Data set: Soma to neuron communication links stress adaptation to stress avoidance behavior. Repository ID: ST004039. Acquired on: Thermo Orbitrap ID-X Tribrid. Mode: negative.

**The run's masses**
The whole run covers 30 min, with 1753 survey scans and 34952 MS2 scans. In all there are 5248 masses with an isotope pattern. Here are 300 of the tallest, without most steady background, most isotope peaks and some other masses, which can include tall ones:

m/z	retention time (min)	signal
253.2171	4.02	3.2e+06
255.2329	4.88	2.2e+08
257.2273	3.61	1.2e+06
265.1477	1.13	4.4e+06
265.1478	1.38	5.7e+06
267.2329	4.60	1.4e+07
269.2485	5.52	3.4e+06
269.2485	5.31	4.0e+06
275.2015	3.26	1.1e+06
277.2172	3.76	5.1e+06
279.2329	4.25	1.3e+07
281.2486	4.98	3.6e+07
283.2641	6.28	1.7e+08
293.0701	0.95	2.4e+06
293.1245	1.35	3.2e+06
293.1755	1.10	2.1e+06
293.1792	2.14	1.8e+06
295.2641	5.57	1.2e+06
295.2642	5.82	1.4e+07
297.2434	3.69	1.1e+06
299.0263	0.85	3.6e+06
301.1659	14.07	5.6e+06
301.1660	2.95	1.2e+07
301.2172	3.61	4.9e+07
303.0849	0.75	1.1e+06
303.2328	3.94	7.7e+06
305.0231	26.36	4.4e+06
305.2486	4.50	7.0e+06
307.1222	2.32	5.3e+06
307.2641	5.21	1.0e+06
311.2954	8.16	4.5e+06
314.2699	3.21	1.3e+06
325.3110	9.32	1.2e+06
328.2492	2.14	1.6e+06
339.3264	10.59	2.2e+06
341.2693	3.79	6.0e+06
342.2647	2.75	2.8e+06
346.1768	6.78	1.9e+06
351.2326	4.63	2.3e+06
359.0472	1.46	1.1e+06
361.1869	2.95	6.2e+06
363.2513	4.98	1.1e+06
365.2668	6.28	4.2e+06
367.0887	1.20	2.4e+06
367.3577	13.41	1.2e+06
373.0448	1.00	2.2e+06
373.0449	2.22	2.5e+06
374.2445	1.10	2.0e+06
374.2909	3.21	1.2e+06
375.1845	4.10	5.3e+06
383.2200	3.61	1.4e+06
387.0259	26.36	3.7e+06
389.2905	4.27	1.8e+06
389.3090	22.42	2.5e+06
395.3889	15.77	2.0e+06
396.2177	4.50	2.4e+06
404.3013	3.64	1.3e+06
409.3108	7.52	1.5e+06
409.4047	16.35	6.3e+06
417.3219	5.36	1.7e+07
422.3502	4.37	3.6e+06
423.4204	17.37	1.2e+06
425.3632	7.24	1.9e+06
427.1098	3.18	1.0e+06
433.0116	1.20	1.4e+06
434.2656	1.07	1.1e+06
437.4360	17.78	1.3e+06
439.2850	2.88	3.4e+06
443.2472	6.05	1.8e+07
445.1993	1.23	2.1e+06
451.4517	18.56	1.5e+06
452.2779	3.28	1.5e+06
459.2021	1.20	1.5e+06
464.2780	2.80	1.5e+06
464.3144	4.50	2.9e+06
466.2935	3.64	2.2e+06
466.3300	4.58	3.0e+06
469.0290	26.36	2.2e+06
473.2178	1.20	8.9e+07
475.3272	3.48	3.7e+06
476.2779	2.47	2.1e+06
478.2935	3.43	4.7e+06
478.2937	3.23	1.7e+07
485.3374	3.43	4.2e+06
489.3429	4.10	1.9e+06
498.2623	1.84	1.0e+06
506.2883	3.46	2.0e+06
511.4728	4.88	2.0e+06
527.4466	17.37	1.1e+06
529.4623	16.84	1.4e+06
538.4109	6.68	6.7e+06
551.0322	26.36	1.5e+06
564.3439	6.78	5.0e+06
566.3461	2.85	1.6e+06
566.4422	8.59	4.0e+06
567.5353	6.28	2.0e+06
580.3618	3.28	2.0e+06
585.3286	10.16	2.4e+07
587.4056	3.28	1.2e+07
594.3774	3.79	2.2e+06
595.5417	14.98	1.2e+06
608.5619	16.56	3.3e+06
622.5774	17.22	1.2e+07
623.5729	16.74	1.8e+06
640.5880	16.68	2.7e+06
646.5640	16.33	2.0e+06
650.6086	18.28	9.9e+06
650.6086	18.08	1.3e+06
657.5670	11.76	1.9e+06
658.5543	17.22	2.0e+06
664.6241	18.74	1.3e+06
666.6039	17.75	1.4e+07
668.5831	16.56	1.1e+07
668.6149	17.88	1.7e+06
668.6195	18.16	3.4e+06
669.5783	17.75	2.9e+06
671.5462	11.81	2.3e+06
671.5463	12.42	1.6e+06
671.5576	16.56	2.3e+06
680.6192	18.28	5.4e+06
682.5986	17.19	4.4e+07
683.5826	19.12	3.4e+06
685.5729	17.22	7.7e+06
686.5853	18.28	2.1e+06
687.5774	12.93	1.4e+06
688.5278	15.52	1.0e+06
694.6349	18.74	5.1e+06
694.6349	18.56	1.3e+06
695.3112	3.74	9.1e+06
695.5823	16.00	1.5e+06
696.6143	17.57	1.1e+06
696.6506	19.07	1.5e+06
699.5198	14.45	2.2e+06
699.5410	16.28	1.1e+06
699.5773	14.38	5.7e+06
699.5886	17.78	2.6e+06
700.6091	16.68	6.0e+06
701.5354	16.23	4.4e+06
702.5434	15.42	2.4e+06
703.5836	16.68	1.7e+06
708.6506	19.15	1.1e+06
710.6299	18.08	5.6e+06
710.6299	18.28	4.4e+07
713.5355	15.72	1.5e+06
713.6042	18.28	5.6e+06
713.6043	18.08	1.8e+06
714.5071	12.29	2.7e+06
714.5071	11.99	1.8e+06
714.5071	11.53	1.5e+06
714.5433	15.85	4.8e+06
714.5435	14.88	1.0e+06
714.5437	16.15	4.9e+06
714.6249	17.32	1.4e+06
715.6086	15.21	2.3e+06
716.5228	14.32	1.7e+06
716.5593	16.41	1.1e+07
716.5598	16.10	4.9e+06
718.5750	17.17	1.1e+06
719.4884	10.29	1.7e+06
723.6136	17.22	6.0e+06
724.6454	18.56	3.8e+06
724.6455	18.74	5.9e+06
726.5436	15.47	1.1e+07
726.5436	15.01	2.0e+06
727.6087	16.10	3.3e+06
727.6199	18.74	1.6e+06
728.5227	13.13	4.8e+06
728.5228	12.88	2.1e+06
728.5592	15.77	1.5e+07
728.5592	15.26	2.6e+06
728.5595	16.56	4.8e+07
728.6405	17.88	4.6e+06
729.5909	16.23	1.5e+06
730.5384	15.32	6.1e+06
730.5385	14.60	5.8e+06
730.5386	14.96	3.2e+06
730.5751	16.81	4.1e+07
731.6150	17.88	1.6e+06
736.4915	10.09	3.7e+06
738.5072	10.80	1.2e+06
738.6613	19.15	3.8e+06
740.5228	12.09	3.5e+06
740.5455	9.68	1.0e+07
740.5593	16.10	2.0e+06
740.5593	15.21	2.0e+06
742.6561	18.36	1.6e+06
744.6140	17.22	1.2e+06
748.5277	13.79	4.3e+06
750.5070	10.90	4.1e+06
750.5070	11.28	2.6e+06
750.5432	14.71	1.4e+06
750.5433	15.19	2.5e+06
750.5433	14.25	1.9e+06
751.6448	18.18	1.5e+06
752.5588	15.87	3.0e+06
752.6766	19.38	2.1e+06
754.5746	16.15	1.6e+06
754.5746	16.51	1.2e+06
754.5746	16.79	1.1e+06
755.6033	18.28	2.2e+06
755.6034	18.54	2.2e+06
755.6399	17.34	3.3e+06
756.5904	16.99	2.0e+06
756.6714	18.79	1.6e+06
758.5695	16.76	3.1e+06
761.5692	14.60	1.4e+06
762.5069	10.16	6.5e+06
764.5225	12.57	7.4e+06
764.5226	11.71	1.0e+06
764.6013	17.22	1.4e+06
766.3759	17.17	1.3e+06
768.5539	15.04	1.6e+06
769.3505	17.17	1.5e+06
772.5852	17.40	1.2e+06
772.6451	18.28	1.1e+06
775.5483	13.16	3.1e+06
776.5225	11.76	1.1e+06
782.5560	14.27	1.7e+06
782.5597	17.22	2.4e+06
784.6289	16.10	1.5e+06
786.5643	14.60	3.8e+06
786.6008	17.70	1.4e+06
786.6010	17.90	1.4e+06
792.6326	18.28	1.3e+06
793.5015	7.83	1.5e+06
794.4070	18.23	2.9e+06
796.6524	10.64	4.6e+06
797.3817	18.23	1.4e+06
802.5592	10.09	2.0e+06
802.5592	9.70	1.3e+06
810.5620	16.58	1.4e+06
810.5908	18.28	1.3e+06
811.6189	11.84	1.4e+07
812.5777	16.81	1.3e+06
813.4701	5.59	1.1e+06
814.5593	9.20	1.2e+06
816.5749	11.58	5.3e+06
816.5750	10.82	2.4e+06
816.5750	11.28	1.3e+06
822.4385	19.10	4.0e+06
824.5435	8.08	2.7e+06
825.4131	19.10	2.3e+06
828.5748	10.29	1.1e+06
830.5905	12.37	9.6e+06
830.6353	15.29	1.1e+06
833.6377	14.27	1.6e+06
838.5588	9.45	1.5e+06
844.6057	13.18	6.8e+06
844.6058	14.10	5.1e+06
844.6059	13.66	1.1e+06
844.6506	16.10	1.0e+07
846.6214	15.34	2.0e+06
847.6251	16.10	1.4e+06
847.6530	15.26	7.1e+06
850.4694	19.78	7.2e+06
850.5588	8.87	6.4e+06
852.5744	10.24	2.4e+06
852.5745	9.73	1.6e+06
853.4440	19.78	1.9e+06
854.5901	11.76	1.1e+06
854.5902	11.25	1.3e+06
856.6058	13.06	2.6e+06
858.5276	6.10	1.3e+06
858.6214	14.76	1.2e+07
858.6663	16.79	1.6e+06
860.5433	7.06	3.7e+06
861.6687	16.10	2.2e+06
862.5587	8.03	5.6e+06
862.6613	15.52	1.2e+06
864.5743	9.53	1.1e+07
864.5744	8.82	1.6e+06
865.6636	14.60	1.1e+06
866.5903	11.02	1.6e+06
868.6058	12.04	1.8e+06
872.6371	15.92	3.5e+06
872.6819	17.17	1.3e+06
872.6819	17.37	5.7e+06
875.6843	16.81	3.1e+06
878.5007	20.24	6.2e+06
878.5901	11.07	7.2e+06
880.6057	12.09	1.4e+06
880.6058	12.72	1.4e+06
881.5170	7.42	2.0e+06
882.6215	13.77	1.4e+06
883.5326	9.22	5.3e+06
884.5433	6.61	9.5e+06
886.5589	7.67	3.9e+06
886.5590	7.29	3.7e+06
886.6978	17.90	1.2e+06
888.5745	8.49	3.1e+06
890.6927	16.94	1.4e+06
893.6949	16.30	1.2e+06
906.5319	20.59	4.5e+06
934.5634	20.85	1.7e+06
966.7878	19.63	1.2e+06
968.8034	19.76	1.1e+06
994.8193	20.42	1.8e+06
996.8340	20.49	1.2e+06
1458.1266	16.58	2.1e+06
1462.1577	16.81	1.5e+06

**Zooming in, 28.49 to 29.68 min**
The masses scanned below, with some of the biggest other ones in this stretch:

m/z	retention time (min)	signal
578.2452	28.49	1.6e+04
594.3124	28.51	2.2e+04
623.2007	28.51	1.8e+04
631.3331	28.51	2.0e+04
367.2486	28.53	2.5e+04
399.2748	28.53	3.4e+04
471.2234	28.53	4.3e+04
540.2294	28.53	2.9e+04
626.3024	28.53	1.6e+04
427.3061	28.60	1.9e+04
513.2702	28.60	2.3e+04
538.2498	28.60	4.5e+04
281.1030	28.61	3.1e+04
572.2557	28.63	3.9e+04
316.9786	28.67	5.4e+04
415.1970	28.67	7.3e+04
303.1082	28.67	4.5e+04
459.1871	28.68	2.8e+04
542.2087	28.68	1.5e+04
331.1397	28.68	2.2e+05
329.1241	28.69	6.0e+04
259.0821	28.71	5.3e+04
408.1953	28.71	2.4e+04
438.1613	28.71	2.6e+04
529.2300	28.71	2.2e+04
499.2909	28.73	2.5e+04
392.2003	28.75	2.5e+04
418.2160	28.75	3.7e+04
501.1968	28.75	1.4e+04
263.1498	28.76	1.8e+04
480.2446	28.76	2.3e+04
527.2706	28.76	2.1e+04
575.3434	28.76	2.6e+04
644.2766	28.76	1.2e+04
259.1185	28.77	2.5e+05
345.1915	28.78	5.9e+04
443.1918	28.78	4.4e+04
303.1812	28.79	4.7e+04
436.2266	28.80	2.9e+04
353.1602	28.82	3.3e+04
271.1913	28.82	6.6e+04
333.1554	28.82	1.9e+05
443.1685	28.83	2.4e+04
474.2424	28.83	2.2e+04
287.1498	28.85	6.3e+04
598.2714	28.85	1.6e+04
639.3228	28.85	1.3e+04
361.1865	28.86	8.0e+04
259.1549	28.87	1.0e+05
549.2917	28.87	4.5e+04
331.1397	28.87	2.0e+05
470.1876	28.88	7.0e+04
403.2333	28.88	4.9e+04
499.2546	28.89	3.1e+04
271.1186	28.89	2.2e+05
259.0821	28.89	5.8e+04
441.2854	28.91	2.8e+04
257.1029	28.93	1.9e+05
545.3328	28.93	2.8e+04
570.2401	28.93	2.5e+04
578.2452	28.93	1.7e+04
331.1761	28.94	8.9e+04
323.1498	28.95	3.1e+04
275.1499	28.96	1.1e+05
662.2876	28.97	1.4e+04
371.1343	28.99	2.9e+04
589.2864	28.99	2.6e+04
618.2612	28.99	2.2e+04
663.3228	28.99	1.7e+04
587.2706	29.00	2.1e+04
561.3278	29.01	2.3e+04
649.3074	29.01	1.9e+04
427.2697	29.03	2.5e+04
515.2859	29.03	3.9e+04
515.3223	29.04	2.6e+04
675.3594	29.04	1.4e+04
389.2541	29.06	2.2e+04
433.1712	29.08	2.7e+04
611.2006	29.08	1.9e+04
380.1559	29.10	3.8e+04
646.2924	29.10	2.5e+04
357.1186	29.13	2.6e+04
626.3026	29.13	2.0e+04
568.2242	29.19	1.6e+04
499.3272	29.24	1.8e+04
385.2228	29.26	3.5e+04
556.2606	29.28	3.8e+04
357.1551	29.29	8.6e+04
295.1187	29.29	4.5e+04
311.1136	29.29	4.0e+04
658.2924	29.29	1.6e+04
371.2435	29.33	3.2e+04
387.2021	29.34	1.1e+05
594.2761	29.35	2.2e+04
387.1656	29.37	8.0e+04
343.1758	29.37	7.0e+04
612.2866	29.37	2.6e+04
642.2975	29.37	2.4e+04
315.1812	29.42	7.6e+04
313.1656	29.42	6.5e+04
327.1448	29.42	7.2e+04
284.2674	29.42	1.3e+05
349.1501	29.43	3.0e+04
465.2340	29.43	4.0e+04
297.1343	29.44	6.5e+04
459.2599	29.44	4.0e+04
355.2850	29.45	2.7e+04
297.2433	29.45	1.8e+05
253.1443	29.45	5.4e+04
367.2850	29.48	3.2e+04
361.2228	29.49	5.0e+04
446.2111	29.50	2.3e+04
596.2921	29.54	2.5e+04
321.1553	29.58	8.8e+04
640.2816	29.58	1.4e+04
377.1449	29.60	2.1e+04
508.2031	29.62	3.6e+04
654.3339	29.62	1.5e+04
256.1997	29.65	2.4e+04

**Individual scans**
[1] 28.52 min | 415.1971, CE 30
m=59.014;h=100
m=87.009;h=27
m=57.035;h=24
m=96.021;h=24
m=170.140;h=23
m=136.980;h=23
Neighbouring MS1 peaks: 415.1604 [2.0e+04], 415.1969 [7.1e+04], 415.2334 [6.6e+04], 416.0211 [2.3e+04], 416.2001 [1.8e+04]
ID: Composition C20H31O9-; not identified further.
Peak assignments:
  57.035: C3H5O-
  59.014: C2H3O2-
  87.009: C3H3O3-
  96.021: C5H4O2-•

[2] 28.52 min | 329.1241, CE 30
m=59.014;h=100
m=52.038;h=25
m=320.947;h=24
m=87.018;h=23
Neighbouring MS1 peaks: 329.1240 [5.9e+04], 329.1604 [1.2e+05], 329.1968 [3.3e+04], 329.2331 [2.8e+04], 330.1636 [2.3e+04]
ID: Tentative composition C15H21O8-. A better scan would help confirm this. The spectrum may be mixed.
Peak assignments:
  59.014: C2H3O2-

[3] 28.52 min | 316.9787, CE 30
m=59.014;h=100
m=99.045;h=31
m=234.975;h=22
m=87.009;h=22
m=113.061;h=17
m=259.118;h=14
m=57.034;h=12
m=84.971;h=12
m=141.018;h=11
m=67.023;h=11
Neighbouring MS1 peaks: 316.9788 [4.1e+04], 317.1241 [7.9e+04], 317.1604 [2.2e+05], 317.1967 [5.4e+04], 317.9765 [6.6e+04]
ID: Likely salt cluster ion: C2H11O9Na6-. The spectrum may be mixed.

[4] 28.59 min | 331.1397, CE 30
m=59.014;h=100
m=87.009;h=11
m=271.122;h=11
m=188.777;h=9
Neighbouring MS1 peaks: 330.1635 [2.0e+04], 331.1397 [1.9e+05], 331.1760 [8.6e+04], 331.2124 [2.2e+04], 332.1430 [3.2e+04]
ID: Composition C15H23O8-; not identified further.
Peak assignments:
  59.014: C2H3O2-
  87.009: C3H3O3-

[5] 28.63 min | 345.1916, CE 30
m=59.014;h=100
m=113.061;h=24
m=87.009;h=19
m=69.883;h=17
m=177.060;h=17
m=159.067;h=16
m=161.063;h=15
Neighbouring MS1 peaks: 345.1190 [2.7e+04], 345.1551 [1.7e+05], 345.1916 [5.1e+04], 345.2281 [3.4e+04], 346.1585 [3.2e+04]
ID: Composition C17H29O7-; not identified further.
Peak assignments:
  59.014: C2H3O2-
  87.009: C3H3O3-
  113.061: C6H9O2-

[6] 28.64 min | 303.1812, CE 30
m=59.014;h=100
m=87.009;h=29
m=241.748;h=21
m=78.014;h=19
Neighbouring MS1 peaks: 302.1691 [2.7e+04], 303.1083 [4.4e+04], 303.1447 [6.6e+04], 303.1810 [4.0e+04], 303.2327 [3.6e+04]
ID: Composition C15H27O6-; not identified further.
Peak assignments:
  59.014: C2H3O2-
  87.009: C3H3O3-

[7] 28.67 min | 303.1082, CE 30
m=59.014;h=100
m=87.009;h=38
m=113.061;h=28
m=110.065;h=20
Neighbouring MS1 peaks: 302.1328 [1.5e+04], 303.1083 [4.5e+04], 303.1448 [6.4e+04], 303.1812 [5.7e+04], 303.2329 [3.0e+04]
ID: Composition C13H19O8-; not identified further.
Peak assignments:
  59.014: C2H3O2-
  87.009: C3H3O3-
  113.061: C6H9O2-

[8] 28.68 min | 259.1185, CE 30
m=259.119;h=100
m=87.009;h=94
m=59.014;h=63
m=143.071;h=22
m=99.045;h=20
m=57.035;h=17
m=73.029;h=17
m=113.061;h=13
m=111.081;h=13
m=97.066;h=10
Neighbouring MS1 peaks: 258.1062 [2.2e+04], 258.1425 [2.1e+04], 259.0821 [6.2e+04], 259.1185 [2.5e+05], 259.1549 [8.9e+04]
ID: Composition C12H19O6-; not identified further.
Peak assignments:
  57.035: C3H5O-
  59.014: C2H3O2-
  73.029: C3H5O2-
  87.009: C3H3O3-
  97.066: C6H9O-
  99.045: C5H7O2-
  111.081: C7H11O-
  113.061: C6H9O2-
  143.071: C7H11O3-
  259.119: C12H19O6- (precursor)

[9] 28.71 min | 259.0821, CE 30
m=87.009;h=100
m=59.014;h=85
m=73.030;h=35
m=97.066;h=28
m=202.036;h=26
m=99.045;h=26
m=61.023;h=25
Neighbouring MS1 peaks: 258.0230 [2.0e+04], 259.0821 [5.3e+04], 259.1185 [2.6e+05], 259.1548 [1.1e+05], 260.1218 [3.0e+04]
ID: Composition C11H15O7-; not identified further.
Peak assignments:
  59.014: C2H3O2-
  73.030: C3H5O2-
  87.009: C3H3O3-
  97.066: C6H9O-
  99.045: C5H7O2-

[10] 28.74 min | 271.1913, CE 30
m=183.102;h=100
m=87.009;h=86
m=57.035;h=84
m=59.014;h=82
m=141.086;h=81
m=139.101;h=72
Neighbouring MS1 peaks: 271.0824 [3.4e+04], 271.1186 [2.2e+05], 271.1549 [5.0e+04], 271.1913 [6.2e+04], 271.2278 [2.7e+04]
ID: Composition C15H27O4-; not identified further.
Peak assignments:
  57.035: C3H5O-
  59.014: C2H3O2-
  87.009: C3H3O3-
  183.102: C10H15O3- (loss of C5H12O)

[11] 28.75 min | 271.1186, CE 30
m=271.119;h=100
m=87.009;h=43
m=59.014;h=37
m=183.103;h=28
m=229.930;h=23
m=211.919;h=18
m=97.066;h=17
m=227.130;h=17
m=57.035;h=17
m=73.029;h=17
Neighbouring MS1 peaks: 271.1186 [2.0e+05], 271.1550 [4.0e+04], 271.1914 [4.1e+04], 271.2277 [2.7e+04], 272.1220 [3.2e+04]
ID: Composition C13H19O6-; not identified further.
Peak assignments:
  57.035: C3H5O-
  59.014: C2H3O2-
  73.029: C3H5O2-
  87.009: C3H3O3-
  97.066: C6H9O-
  183.103: C10H15O3- (loss of C3H4O3)
  271.119: C13H19O6- (precursor)

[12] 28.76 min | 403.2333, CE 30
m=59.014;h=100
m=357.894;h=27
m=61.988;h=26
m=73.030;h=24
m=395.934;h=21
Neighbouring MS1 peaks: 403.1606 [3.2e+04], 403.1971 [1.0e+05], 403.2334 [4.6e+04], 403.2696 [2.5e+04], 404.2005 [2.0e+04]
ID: Composition C20H35O8-; not identified further.
Peak assignments:
  59.014: C2H3O2-
  73.030: C3H5O2-

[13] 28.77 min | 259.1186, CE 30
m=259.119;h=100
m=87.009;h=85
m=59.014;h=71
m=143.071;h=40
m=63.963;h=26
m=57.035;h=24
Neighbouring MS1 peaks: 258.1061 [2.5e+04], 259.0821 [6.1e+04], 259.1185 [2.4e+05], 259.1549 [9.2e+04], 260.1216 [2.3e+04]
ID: Composition C12H19O6-; not identified further.
Peak assignments:
  57.035: C3H5O-
  59.014: C2H3O2-
  87.009: C3H3O3-
  143.071: C7H11O3-
  259.119: C12H19O6- (precursor)

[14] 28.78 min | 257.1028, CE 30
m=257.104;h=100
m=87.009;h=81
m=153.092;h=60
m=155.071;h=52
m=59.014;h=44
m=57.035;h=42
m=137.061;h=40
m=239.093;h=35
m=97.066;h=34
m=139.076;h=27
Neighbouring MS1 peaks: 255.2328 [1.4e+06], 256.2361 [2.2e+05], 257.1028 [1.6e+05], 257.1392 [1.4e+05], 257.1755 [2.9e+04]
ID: Composition C12H17O6-; not identified further.
Peak assignments:
  57.035: C3H5O-
  59.014: C2H3O2-
  87.009: C3H3O3-
  97.066: C6H9O-
  137.061: C8H9O2-
  139.076: C8H11O2-
  153.092: C9H13O2-
  155.071: C8H11O3-
  239.093: C12H15O5- (loss of H2O)
  257.104: C12H17O6- (precursor)

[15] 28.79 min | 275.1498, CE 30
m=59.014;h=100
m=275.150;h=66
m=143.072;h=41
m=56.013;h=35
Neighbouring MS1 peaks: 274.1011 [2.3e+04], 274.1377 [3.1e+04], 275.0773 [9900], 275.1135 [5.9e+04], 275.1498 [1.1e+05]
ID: Composition C13H23O6-; not identified further.
Peak assignments:
  59.014: C2H3O2-
  143.072: C7H11O3-
  275.150: C13H23O6- (precursor)

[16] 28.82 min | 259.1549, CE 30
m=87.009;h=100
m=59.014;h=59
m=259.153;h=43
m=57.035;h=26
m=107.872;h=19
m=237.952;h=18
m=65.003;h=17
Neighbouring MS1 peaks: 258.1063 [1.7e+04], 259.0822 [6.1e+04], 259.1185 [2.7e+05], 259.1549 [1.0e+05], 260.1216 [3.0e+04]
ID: Composition C13H23O5-; not identified further.
Peak assignments:
  57.035: C3H5O-
  59.014: C2H3O2-
  65.003: C4HO-
  87.009: C3H3O3-
  259.153: C13H23O5- (precursor)

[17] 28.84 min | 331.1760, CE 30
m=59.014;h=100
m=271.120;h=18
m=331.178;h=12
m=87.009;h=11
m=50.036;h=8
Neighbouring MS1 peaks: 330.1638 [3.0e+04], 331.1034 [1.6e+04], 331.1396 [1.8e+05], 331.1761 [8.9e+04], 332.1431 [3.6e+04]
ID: Composition C16H27O7-; not identified further.
Peak assignments:
  59.014: C2H3O2-
  87.009: C3H3O3-
  331.178: C16H27O7- (precursor)

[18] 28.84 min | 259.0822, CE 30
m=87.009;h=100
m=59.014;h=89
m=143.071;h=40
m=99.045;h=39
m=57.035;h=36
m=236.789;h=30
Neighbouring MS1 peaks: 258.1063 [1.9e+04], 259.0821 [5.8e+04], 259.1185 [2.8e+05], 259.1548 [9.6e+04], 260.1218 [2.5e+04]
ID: Composition C11H15O7-; not identified further.
Peak assignments:
  57.035: C3H5O-
  59.014: C2H3O2-
  87.009: C3H3O3-
  99.045: C5H7O2-
  143.071: C7H11O3-

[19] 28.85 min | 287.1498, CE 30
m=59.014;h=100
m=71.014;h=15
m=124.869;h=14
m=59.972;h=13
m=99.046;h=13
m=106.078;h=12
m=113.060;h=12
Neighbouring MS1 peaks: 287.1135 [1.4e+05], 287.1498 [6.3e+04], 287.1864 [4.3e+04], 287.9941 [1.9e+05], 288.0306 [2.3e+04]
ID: Composition C14H23O6-; not identified further.
Peak assignments:
  59.014: C2H3O2-
  71.014: C3H3O2-
  99.046: C5H7O2-
  106.078: C8H10-•
  113.060: C6H9O2-

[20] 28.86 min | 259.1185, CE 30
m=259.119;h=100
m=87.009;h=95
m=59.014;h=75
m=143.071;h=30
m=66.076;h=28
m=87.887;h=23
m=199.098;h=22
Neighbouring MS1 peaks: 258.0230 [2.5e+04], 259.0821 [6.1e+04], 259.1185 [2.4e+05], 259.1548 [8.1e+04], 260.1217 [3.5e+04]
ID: Composition C12H19O6-; not identified further.
Peak assignments:
  59.014: C2H3O2-
  87.009: C3H3O3-
  143.071: C7H11O3-
  199.098: C10H15O4- (loss of C2H4O2)
  259.119: C12H19O6- (precursor)

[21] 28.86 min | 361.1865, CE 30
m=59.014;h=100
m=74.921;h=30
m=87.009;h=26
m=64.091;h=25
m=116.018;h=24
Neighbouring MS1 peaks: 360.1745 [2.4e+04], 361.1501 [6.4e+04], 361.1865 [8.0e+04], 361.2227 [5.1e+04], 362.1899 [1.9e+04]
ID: Composition C17H29O8-; not identified further.
Peak assignments:
  59.014: C2H3O2-
  87.009: C3H3O3-

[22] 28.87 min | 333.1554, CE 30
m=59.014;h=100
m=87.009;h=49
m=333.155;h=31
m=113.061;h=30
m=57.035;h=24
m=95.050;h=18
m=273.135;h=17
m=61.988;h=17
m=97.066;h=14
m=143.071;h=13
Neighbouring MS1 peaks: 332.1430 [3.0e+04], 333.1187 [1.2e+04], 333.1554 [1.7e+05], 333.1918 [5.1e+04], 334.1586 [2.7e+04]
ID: Composition C15H25O8-; not identified further.
Peak assignments:
  57.035: C3H5O-
  59.014: C2H3O2-
  87.009: C3H3O3-
  95.050: C6H7O-
  97.066: C6H9O-
  113.061: C6H9O2-
  143.071: C7H11O3-
  273.135: C13H21O6- (loss of C2H4O2)
  333.155: C15H25O8- (precursor)

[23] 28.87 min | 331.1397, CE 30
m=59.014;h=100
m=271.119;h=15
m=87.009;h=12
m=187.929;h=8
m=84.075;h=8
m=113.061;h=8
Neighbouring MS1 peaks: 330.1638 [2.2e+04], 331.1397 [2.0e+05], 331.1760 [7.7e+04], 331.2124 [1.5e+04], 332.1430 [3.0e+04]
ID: Composition C15H23O8-; not identified further.
Peak assignments:
  59.014: C2H3O2-
  87.009: C3H3O3-
  113.061: C6H9O2-
  271.119: C13H19O6- (loss of C2H4O2)

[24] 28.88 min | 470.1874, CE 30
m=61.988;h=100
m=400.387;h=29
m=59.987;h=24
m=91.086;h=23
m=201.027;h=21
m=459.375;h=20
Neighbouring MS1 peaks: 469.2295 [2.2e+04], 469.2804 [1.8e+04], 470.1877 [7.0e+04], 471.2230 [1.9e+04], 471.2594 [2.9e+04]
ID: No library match. Ranked ion formulas (unconfirmed): C18H32NO13- 0.29.

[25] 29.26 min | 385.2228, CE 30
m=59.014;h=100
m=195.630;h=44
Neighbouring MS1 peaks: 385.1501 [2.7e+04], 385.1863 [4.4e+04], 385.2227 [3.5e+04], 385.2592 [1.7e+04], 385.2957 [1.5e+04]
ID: Composition C20H33O7-; not identified further. Another ion of the same compound would help confirm this. The spectrum may be mixed.
Peak assignments:
  59.014: C2H3O2-

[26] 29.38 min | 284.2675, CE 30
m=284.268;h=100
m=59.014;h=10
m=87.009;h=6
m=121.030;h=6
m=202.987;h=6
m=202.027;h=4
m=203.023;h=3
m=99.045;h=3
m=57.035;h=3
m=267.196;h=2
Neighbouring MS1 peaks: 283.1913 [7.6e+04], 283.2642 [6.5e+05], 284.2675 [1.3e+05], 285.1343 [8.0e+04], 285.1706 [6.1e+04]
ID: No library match. Formula: undetermined.

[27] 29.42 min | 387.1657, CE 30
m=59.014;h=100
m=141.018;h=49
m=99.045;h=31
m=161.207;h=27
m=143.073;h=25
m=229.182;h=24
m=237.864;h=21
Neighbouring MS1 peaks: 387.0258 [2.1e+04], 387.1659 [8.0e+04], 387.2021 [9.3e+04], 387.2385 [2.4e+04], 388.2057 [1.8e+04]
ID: Composition C18H27O9-; not identified further. A better scan would help confirm this. The spectrum may be mixed.

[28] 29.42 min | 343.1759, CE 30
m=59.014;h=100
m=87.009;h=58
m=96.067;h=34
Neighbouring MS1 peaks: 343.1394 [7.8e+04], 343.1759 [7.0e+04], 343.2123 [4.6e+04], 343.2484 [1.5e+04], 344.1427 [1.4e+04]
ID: Tentative composition C17H27O7-. The spectrum may be mixed.
Peak assignments:
  59.014: C2H3O2-
  87.009: C3H3O3-

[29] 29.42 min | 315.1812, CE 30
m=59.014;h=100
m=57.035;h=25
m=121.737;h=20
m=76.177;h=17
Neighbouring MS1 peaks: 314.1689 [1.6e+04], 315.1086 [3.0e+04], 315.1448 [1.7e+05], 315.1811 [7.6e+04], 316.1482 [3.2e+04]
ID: Composition C16H27O6-; not identified further. The spectrum may be mixed.
Peak assignments:
  57.035: C3H5O-
  59.014: C2H3O2-

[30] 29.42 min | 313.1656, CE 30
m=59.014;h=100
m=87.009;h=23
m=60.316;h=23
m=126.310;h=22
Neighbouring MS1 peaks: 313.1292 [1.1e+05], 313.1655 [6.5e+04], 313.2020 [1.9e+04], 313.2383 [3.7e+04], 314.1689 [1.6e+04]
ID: Composition C16H25O6-; not identified further. The spectrum may be mixed.
Peak assignments:
  59.014: C2H3O2-
  87.009: C3H3O3-

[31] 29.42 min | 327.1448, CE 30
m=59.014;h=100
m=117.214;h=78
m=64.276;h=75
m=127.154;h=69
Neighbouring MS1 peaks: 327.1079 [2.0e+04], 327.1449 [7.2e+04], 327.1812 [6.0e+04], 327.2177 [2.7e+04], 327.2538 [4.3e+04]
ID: Tentative composition C16H23O7-. A better scan would help confirm this. Much of the strong signal is not assigned to this ion. The spectrum may be mixed.

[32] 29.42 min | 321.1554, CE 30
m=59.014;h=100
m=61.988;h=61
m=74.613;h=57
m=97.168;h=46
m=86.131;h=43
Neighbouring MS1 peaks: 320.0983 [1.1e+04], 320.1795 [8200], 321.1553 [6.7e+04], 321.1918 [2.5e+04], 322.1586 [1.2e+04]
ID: Composition C14H25O8-; not identified further. A better scan would help confirm this. Much of the strong signal is not assigned to this ion.

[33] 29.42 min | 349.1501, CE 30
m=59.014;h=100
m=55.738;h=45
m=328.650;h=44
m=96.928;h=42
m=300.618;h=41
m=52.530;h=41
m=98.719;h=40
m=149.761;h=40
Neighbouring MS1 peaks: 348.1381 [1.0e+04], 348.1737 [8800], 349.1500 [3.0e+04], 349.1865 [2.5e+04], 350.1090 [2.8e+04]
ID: Tentative composition C15H25O9-. Much of the strong signal is not assigned to this ion. The spectrum may be mixed.

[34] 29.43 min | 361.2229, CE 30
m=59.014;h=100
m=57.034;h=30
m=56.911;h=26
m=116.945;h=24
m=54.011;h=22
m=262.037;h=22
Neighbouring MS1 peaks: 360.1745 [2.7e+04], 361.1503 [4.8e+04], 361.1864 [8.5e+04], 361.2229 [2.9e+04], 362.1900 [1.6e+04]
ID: Tentative composition C18H33O7-. A better scan would help confirm this. The spectrum may be mixed.
Peak assignments:
  57.034: C3H5O-
  59.014: C2H3O2-

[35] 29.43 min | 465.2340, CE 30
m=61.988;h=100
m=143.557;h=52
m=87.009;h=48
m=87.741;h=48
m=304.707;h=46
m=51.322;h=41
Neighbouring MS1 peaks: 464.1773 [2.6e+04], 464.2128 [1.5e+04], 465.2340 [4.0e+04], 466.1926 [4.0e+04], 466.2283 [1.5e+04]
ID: Tentative composition C21H37O11-. Another ion of the same compound would help confirm this. Much of the strong signal is not assigned to this ion.

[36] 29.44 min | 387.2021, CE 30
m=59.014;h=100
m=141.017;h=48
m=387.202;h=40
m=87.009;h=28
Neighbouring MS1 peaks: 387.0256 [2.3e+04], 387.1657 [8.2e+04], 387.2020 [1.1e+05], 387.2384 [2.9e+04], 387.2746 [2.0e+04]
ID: Tentative composition C19H31O8-. The spectrum may be mixed.
Peak assignments:
  59.014: C2H3O2-
  87.009: C3H3O3-
  387.202: C19H31O8- (precursor)

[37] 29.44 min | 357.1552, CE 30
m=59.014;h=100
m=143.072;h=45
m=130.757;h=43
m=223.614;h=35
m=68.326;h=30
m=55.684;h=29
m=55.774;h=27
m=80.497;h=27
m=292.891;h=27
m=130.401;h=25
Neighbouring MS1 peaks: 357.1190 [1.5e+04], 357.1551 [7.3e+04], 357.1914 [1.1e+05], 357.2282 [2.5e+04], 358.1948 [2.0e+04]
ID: Composition C17H25O8-; not identified further. A better scan would help confirm this. Much of the strong signal is not assigned to this ion. The spectrum may be mixed.

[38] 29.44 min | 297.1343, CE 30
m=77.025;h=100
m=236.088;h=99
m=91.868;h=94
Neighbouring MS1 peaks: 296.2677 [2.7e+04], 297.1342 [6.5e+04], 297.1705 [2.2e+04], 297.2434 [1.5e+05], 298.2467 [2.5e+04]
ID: Tentative composition C15H21O6-. A better scan would help confirm this. The spectrum may be mixed.

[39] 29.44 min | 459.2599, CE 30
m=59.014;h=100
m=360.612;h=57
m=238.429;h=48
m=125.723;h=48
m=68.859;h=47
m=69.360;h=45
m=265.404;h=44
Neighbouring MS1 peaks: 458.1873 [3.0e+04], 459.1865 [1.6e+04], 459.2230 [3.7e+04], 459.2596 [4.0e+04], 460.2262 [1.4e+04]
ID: Tentative composition C23H39O9-. A better scan would help confirm this. Much of the strong signal is not assigned to this ion. The spectrum may be mixed.

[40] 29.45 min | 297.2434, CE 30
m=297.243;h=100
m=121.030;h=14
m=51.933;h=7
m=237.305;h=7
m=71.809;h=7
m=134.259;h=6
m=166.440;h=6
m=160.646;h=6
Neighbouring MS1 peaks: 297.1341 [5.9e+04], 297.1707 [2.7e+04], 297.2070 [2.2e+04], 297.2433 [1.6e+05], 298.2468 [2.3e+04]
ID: Composition C18H33O3-; not identified further. A better scan would help confirm this.

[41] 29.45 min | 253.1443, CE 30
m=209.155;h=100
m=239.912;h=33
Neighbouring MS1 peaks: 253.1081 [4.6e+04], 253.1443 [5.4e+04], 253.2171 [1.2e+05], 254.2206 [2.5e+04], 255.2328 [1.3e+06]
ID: Composition C14H21O4-; not identified further. The spectrum may be mixed.
Peak assignments:
  209.155: C13H21O2- (loss of CO2)

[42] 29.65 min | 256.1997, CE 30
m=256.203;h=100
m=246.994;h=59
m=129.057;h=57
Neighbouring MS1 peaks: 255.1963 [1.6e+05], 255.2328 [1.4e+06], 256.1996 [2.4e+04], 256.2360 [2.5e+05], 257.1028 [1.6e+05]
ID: Tentative composition C15H27O3-. What was isolated is the M+1 isotope of that ion. The spectrum may be mixed.

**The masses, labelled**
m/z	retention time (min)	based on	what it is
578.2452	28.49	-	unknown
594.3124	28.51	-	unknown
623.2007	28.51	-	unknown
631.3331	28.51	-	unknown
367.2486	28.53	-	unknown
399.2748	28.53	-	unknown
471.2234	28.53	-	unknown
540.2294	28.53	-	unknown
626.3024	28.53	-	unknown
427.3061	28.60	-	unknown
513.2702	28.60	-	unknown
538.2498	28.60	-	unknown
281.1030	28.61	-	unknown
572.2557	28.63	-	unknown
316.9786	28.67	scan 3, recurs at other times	probably a salt cluster ion (perhaps background, or a peak's tail)
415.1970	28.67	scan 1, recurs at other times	C20H31O9- (perhaps background, or a peak's tail)
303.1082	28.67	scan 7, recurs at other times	C13H19O8- (perhaps background, or a peak's tail)
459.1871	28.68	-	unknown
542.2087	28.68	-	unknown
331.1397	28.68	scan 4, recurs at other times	C15H23O8- (perhaps background, or a peak's tail)
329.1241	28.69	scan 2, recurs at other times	tentatively C15H21O8- (the spectrum may be mixed) (perhaps background, or a peak's tail)
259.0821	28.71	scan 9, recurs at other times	C11H15O7- (perhaps background, or a peak's tail)
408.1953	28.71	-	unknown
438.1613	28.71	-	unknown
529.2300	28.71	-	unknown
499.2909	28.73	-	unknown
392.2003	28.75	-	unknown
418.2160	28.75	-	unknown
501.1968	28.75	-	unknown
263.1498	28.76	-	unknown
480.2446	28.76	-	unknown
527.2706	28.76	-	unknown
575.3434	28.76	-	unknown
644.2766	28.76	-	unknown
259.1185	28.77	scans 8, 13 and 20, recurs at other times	C12H19O6- (perhaps background, or a peak's tail)
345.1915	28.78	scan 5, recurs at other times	C17H29O7- (perhaps background, or a peak's tail)
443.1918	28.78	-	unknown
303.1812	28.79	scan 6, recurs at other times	C15H27O6- (perhaps background, or a peak's tail)
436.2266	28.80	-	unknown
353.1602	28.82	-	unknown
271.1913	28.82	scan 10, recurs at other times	C15H27O4- (perhaps background, or a peak's tail)
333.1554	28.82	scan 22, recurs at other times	C15H25O8- (perhaps background, or a peak's tail)
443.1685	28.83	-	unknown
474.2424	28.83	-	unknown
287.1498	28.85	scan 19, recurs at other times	C14H23O6- (perhaps background, or a peak's tail)
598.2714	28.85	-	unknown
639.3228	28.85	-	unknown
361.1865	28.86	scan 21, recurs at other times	C17H29O8- (perhaps background, or a peak's tail)
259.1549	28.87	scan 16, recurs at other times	C13H23O5- (perhaps background, or a peak's tail)
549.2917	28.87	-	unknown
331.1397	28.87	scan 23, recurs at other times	C15H23O8- (perhaps background, or a peak's tail)
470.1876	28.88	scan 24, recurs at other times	unknown (perhaps background, or a peak's tail)
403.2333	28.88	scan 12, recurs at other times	C20H35O8- (perhaps background, or a peak's tail)
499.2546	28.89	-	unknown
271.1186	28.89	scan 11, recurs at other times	C13H19O6- (perhaps background, or a peak's tail)
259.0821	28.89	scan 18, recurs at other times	C11H15O7- (perhaps background, or a peak's tail)
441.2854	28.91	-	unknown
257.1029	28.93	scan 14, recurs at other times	C12H17O6- (perhaps background, or a peak's tail)
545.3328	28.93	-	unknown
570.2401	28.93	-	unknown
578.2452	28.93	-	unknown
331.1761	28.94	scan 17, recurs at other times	C16H27O7- (perhaps background, or a peak's tail)
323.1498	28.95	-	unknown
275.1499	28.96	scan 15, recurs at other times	C13H23O6- (perhaps background, or a peak's tail)
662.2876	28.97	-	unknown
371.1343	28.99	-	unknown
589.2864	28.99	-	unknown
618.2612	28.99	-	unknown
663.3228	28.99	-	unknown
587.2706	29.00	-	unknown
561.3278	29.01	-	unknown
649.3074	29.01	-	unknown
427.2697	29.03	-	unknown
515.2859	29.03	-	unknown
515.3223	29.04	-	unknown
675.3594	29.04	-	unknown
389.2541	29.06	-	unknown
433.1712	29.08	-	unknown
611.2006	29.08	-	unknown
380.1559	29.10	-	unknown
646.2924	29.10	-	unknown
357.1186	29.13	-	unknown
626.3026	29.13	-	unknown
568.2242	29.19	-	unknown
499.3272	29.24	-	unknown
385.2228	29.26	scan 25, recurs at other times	probably C20H33O7- (the spectrum may be mixed) (perhaps background, or a peak's tail)
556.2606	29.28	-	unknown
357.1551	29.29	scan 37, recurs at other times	probably C17H25O8- (the spectrum may be mixed) (perhaps background, or a peak's tail)
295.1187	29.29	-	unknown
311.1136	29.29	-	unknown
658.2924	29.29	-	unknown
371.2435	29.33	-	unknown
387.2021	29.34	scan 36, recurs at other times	tentatively C19H31O8- (the spectrum may be mixed) (perhaps background, or a peak's tail)
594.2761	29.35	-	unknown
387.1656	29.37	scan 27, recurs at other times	probably C18H27O9- (the spectrum may be mixed) (perhaps background, or a peak's tail)
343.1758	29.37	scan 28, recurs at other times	tentatively C17H27O7- (the spectrum may be mixed) (perhaps background, or a peak's tail)
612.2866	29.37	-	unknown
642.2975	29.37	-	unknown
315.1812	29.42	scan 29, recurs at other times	C16H27O6- (the spectrum may be mixed) (perhaps background, or a peak's tail)
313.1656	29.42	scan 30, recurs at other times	C16H25O6- (the spectrum may be mixed) (perhaps background, or a peak's tail)
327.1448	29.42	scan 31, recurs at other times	tentatively C16H23O7- (the spectrum may be mixed) (perhaps background, or a peak's tail)
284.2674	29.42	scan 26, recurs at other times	unknown (perhaps background, or a peak's tail)
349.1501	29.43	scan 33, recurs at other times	tentatively C15H25O9- (the spectrum may be mixed) (perhaps background, or a peak's tail)
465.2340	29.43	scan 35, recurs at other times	tentatively C21H37O11- (the spectrum may be mixed) (perhaps background, or a peak's tail)
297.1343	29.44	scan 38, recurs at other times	tentatively C15H21O6- (the spectrum may be mixed) (perhaps background, or a peak's tail)
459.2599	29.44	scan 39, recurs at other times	tentatively C23H39O9- (the spectrum may be mixed) (perhaps background, or a peak's tail)
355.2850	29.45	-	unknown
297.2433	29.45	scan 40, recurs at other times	probably C18H33O3- (perhaps background, or a peak's tail)
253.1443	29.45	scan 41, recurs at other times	C14H21O4- (the spectrum may be mixed) (perhaps background, or a peak's tail)
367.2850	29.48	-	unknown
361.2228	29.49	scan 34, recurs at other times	tentatively C18H33O7- (the spectrum may be mixed) (perhaps background, or a peak's tail)
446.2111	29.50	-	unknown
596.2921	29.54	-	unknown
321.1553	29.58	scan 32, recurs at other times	probably C14H25O8- (the spectrum may be mixed) (perhaps background, or a peak's tail)
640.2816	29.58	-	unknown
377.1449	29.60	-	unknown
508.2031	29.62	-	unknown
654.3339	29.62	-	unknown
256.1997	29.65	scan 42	perhaps an isotope peak of C15H27O3-